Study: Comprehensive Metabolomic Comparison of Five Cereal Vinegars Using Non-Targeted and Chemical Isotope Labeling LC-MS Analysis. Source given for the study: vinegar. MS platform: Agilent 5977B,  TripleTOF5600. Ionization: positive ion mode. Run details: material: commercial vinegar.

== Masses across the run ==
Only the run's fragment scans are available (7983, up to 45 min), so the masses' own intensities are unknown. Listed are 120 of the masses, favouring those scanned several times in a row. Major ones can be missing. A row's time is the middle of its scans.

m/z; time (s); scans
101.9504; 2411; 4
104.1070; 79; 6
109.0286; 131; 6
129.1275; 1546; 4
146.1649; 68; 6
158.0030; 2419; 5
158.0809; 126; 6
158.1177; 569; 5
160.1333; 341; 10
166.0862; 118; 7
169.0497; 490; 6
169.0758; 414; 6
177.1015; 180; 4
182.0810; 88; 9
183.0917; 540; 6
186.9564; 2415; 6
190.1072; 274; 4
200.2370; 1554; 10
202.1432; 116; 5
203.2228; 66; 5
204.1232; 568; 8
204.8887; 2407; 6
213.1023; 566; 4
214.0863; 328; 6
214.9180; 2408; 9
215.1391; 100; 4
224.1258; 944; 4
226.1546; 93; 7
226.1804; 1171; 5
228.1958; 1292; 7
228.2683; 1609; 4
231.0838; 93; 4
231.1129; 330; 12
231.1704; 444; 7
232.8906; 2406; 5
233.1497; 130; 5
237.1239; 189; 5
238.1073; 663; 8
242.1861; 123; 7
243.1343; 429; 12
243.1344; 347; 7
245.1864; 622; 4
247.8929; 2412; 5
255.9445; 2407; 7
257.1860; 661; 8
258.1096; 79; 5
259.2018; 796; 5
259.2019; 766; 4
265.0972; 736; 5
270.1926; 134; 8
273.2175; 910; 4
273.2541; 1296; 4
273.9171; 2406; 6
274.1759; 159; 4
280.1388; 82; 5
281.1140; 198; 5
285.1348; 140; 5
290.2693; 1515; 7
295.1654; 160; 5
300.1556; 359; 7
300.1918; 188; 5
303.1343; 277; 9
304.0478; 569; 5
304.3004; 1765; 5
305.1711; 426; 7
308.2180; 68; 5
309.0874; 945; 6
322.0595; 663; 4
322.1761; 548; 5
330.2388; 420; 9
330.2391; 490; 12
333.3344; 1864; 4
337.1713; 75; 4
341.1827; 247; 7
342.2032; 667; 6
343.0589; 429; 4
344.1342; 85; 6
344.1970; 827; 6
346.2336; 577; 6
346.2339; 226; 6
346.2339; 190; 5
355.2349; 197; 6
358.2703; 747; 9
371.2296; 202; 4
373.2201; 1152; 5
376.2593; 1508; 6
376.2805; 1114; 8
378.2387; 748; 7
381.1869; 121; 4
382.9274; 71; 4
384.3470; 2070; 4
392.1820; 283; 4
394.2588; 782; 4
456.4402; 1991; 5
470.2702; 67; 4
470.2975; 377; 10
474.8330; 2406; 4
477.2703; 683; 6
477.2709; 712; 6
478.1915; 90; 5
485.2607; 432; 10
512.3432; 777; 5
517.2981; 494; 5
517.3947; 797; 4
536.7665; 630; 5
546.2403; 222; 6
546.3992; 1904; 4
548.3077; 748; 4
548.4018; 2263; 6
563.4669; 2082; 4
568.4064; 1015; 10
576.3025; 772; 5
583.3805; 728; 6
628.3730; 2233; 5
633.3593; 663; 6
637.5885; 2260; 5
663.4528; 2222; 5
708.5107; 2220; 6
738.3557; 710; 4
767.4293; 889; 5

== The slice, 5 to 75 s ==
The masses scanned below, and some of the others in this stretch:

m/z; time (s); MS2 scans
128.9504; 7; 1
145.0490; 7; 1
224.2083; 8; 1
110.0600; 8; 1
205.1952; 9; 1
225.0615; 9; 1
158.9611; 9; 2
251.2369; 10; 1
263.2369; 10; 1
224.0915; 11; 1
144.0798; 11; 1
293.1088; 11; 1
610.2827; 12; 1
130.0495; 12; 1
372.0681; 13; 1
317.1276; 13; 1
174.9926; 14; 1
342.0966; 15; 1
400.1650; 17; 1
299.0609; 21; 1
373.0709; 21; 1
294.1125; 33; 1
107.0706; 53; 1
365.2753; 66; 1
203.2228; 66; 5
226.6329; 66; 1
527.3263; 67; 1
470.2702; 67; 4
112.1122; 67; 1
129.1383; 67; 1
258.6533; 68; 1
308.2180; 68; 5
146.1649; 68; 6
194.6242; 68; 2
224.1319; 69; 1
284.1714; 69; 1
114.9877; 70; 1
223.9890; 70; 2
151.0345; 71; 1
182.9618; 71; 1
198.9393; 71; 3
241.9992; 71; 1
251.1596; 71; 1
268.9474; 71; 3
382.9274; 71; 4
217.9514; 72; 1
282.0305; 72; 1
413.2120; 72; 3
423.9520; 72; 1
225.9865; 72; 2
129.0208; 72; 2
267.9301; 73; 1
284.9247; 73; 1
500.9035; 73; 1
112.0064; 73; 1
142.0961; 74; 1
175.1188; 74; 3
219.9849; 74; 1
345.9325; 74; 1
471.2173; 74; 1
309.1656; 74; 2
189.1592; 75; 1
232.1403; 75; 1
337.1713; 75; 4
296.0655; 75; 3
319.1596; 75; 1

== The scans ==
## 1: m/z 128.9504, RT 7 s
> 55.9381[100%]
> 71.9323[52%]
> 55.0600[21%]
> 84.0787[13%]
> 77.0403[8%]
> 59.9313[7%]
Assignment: Reads as inorganic or metal-containing ion. (p = 0.80)

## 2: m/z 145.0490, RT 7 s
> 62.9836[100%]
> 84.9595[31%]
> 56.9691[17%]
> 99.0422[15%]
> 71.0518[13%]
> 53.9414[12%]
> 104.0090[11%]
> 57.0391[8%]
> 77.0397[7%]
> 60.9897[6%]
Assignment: Ion formula probably C6H9O4+. Much of the strong signal is not assigned to this ion.

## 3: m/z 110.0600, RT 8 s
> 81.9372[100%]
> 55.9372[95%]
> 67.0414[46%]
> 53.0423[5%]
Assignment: Ion C6H8NO+, likely [M+H]+ of C6H7NO; structure open. Much of the strong signal is not assigned to this ion.

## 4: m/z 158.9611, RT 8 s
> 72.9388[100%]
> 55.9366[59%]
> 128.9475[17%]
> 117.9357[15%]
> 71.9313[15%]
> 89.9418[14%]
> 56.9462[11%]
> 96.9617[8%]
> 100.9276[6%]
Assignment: Reads as inorganic or metal-containing ion. (p = 0.80)

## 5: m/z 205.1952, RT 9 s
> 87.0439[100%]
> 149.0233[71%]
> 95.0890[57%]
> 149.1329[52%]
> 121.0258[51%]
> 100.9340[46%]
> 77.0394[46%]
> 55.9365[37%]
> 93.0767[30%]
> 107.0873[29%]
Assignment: The ion is C15H25+. Much of the strong signal is not assigned to this ion.

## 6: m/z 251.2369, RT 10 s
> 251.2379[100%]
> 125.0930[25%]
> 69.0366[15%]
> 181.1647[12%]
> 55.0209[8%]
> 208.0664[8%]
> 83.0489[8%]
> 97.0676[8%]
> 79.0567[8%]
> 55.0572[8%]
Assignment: Ion formula probably C17H31O+.

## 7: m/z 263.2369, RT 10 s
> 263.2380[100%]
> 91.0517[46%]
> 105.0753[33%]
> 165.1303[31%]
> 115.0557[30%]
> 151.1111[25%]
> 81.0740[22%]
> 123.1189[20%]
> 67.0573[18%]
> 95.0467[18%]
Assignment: The ion is C18H31O+. Much of the strong signal is not assigned to this ion.

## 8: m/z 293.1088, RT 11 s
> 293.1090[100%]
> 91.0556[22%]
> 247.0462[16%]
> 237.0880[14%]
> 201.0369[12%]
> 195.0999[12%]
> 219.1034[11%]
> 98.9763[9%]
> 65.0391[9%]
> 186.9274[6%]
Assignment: Fragments with one fitting formula: 91.0556 C7H7+, 65.0391 C5H5+. Commonly read as 91.0556 (benzyl or tropylium), though other structures fit.

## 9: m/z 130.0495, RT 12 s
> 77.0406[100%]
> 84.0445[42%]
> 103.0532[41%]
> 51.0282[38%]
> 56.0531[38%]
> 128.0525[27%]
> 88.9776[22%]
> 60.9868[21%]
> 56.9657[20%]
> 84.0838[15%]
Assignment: The ion is C5H8NO3+. Much of the strong signal is not assigned to this ion.

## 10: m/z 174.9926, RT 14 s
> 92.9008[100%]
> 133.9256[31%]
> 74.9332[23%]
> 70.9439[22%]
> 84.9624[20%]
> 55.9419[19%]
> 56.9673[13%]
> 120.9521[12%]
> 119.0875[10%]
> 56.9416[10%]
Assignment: Reads as inorganic or metal-containing ion. (p = 0.80)

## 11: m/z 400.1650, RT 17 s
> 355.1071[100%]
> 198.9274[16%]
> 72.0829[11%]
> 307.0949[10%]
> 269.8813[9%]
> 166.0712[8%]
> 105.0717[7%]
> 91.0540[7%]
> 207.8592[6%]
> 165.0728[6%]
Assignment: Precursor loses C2H7N to 355.1071. Fragments with one fitting formula: 91.0540 C7H7+.

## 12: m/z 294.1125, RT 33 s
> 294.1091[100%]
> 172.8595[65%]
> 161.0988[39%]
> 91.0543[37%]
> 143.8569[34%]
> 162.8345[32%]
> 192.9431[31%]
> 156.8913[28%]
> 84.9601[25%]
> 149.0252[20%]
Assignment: Fragments with one fitting formula: 91.0543 C7H7+. Commonly read as 91.0543 (benzyl or tropylium), though other structures fit.

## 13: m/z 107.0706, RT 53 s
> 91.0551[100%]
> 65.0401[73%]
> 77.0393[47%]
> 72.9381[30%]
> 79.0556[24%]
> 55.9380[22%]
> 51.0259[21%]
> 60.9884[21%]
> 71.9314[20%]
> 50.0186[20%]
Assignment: Ion formula probably C4H11O3+. This spectrum alone may not be enough to confirm it. Much of the strong signal is not assigned to this ion.

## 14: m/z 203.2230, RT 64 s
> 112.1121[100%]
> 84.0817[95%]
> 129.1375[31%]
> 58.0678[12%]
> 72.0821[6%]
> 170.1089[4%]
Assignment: Level 2: Spermine | C10H26N4 | [M+H]+ | NCCCNCCCCNCCCN. Compound class: Organic nitrogen compounds / Organonitrogen compounds.
Assigned peaks: 72.0821 C4H10N+ loss of C6H17N3; 84.0817 C5H10N+

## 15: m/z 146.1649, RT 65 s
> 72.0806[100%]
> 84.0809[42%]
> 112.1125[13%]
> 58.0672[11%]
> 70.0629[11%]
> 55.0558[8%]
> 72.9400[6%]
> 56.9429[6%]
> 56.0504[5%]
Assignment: Level 2: spermidine | C7H19N3 | [M+H]+ | NCCCCNCCCN Stereochemistry is not determined. (Organonitrogen compounds).
Assigned peaks: 56.0504 C3H6N+; 72.0806 C4H10N+ (*CCCCN)

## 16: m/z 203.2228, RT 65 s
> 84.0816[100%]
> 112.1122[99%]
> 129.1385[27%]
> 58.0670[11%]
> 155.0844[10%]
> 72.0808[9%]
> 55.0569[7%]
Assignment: Level 2: Spermine | C10H26N4 | [M+H]+ | NCCCNCCCCNCCCN. Class: Organonitrogen compounds.
Assigned peaks: 72.0808 C4H10N+ loss of C6H17N3; 84.0816 C5H10N+; 129.1385 C7H17N2+ (*CCCCNCCCN)

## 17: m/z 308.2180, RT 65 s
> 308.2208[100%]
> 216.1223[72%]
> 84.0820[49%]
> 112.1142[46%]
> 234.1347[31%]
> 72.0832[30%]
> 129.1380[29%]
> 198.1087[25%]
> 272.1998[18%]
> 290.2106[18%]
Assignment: Ion C13H30N3O5+, likely [M+H]+ of C13H29N3O5; structure open. (p = 0.93). Class: Organooxygen compounds.
Assigned peaks: 84.0820 C5H10N+; 129.1380 C7H17N2+ loss of C6H13NO5; 198.1087 C5H16N3O5+ loss of C8H14; 216.1223 C10H18NO4+; 234.1347 C10H20NO5+ loss of C3H10N2; 308.2208 precursor

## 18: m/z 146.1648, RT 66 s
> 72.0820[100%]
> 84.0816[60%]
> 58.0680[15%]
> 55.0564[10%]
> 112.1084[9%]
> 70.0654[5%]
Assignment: Level 2: spermidine | C7H19N3 | [M+H]+ | NCCCCNCCCN. Belongs to Organonitrogen compounds.
Assigned peaks: 70.0654 C4H8N+; 72.0820 C4H10N+ (*CCCCN)

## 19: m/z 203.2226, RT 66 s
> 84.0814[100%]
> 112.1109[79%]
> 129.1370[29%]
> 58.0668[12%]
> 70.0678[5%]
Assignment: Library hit: Spermine; C10H26N4; [M+H]+; NCCCNCCCCNCCCN. (Organic nitrogen compounds > Organonitrogen compounds).
Assigned peaks: 84.0814 C5H10N+

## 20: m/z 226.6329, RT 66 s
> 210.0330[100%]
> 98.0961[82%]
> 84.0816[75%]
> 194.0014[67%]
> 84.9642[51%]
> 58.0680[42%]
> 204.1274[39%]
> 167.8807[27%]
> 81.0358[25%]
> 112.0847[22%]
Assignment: No annotation.

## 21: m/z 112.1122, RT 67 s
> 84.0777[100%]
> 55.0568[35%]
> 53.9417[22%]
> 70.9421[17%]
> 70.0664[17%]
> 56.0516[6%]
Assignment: Ion formula probably C7H14N+. This ion alone may not settle the call. Much of the strong signal is not assigned to this ion.

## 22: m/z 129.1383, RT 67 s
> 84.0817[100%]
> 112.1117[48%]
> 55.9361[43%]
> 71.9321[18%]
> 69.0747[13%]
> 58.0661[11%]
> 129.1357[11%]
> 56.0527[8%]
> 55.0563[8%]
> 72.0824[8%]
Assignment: The ion is C7H17N2+. (p = 1.00). Class: Organonitrogen compounds. May be an in-source fragment.
Assigned peaks: 58.0661 C3H8N+ loss of C4H9N; 84.0817 C5H10N+ loss of C2H7N; 112.1117 C7H14N+ loss of NH3

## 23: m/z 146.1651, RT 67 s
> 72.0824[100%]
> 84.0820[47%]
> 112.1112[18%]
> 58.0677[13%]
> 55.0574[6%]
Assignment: The ion is C7H20N3+. This scan alone may not settle the call. Much of the strong signal is not assigned to this ion.

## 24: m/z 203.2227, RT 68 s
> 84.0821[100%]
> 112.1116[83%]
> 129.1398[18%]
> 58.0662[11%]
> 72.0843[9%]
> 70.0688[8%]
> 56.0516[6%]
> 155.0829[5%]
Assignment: Putatively Spermine (C10H26N4, [M+H]+): NCCCNCCCCNCCCN. (Organic nitrogen compounds / Organonitrogen compounds).
Assigned peaks: 58.0662 C3H8N+ loss of C7H19N3; 84.0821 C5H10N+; 129.1398 C7H17N2+ (*CCCCNCCCN)

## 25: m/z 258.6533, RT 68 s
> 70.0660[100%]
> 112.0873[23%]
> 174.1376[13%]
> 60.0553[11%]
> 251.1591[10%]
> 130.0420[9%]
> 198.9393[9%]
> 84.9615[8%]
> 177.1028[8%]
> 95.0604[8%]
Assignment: No annotation.

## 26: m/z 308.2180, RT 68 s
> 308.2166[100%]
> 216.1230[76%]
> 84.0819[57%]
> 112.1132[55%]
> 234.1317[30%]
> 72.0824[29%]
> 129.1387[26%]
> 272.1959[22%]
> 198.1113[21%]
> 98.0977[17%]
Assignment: Ion C13H30N3O5+, likely [M+H]+ of C13H29N3O5; structure open. (p = 0.94). Class: Organooxygen compounds.
Assigned peaks: 84.0819 C5H10N+; 98.0977 C6H12N+; 112.1132 C7H14N+ loss of C6H16N2O5; 129.1387 C7H17N2+ loss of C6H13NO5; 216.1230 C10H18NO4+; 272.1959 C13H26N3O3+ loss of 2 H2O; 308.2166 precursor

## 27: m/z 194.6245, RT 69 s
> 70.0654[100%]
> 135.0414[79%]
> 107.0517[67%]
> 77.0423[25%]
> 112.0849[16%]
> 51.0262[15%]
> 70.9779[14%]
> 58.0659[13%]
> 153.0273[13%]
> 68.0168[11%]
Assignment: No annotation.

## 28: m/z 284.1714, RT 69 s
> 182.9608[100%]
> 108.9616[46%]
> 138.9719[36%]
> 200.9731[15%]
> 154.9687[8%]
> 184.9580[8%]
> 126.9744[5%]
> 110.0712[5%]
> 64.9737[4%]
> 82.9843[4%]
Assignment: Ion formula probably C12H22N5O3+. This spectrum alone may not be enough to confirm it. Much of the strong signal is not assigned to this ion.

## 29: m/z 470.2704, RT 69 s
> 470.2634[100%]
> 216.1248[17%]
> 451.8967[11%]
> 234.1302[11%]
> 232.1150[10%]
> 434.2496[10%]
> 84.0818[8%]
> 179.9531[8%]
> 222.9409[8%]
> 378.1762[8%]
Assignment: Precursor loses 2 H2O to 434.2496. Fragments with one fitting formula: 84.0818 C5H10N+. Commonly read as 84.0818 (lysine or pipecolate immonium), though other structures fit.

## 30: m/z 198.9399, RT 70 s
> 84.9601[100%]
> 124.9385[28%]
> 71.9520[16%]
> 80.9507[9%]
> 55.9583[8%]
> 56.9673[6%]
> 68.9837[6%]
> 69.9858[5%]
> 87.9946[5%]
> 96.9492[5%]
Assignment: Reads as inorganic or metal-containing ion. (p = 0.80)

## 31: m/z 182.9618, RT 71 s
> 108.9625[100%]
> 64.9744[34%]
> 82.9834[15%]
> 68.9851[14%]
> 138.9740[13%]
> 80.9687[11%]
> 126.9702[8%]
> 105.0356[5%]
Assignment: Reads as inorganic or metal-containing ion. (p = 0.80)

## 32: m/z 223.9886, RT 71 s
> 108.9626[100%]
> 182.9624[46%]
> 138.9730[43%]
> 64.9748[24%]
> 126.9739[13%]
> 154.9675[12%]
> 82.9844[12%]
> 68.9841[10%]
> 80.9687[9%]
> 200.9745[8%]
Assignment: Reads as inorganic or metal-containing ion. (p = 0.80)

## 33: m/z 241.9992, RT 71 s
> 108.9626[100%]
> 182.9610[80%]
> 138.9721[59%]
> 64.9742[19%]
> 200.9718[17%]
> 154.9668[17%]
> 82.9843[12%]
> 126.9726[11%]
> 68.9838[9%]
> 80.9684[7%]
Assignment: Reads as inorganic or metal-containing ion. (p = 0.80)

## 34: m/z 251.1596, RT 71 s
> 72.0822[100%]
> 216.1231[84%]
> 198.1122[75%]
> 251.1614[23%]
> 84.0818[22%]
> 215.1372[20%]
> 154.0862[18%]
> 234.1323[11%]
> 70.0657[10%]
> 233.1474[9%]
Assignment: Ion C10H23N2O5+, likely [M+H]+ of C10H22N2O5; structure open. (p = 0.97). Class: Organooxygen compounds.
Structure candidates for C10H22N2O5 [M+H]+, most likely first: NCCCCNCC(=O)C(O)C(O)C(O)CO (in silico) (10%); NCCCCNCC1(O)OCC(O)C(O)C1O (in silico) (6%); NCCCCNC(C=O)C(O)C(O)C(O)CO (in silico) (4%); none of these (80%)
Assigned peaks: 70.0657 C4H8N+ loss of C6H15NO5; 84.0818 C5H10N+ loss of C5H13NO5; 154.0862 C8H12NO2+; 198.1122 C10H16NO3+ loss of 2 H2O + NH3; 216.1231 C10H18NO4+ loss of H2O + NH3; 251.1614 precursor

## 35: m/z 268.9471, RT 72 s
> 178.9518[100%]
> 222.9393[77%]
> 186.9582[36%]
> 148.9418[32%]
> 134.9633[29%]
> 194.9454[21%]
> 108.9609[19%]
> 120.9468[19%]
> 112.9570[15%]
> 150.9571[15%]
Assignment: Reads as inorganic or metal-containing ion. (p = 0.80)

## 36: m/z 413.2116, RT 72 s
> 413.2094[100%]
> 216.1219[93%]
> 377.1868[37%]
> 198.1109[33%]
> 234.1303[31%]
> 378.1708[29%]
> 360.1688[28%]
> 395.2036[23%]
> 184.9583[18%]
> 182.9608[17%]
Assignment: Precursor loses H2O to 395.2036.

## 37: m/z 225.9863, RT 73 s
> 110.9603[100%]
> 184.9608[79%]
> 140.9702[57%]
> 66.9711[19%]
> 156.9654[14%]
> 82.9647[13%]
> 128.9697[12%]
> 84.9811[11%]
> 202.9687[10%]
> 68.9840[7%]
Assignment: Reads as inorganic or metal-containing ion. (p = 0.80)

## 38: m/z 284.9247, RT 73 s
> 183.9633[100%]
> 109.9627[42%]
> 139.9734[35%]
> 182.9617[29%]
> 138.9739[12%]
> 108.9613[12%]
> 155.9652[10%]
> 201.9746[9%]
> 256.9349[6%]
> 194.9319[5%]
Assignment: Reads as inorganic or metal-containing ion. (p = 0.80)

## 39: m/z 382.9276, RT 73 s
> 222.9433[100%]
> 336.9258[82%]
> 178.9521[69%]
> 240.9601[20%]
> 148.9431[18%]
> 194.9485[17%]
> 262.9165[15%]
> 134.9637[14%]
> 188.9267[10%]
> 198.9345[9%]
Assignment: Reads as inorganic or metal-containing ion. (p = 0.80)

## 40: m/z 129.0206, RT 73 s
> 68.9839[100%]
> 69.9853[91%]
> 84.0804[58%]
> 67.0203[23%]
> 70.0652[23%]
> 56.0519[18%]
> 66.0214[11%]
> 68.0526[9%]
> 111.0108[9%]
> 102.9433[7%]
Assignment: Not annotated.

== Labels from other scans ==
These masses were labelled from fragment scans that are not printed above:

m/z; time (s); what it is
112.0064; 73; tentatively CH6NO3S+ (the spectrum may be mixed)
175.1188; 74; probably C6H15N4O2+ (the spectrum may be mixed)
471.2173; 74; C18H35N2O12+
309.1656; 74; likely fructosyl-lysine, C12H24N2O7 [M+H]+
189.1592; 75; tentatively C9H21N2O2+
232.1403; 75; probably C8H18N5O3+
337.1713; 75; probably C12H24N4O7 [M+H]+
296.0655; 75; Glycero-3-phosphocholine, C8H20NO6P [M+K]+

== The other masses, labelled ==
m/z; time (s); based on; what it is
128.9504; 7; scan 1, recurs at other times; probably an inorganic or metal-containing ion (perhaps background, or a peak's tail)
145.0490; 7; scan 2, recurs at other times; tentatively C6H9O4+ (the spectrum may be mixed) (perhaps background, or a peak's tail)
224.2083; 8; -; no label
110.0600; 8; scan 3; probably C6H7NO [M+H]+ (the spectrum may be mixed)
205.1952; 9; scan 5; probably C15H25+ (the spectrum may be mixed)
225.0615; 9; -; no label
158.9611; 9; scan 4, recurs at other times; probably an inorganic or metal-containing ion (perhaps background, or a peak's tail)
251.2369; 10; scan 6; tentatively C17H31O+
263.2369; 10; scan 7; probably C18H31O+ (the spectrum may be mixed)
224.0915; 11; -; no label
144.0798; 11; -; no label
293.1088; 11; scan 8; no label
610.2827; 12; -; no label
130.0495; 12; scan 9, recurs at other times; probably C5H8NO3+ (the spectrum may be mixed) (perhaps background, or a peak's tail)
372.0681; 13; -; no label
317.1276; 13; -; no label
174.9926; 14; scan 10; probably an inorganic or metal-containing ion
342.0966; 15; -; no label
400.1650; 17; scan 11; no label
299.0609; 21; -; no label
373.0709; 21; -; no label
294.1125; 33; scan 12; no label
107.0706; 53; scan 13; tentatively C4H11O3+ (the spectrum may be mixed)
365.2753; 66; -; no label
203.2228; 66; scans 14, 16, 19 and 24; putatively Spermine, C10H26N4 [M+H]+
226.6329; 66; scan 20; no label
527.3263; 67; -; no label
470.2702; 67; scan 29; no label
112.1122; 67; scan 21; tentatively C7H14N+ (the spectrum may be mixed)
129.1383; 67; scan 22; C7H17N2+
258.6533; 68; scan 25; no label
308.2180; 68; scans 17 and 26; probably C13H29N3O5 [M+H]+
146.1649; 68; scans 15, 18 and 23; putatively spermidine, C7H19N3 [M+H]+
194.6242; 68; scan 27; no label
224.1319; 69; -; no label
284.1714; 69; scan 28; tentatively C12H22N5O3+ (the spectrum may be mixed)
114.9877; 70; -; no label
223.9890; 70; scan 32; probably an inorganic or metal-containing ion
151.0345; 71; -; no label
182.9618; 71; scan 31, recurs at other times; probably an inorganic or metal-containing ion (perhaps background, or a peak's tail)
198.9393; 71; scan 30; probably an inorganic or metal-containing ion
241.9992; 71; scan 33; probably an inorganic or metal-containing ion
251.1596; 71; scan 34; probably C10H22N2O5 [M+H]+
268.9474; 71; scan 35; probably an inorganic or metal-containing ion
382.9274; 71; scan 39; probably an inorganic or metal-containing ion
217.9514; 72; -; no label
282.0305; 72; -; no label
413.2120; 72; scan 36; no label
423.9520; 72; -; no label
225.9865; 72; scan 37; probably an inorganic or metal-containing ion
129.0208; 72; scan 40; no label
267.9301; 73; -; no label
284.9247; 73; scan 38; probably an inorganic or metal-containing ion
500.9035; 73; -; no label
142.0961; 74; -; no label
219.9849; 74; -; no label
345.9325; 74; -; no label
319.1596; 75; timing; probably [M+H-H2O]+ of the molecule that gives 337.1713 (C12H24N4O7)

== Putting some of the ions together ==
- At 75 s, 2 masses probably come from one molecule, C12H24N4O7: 337.1713 [M+H]+ and 319.1596 [M+H-H2O]+.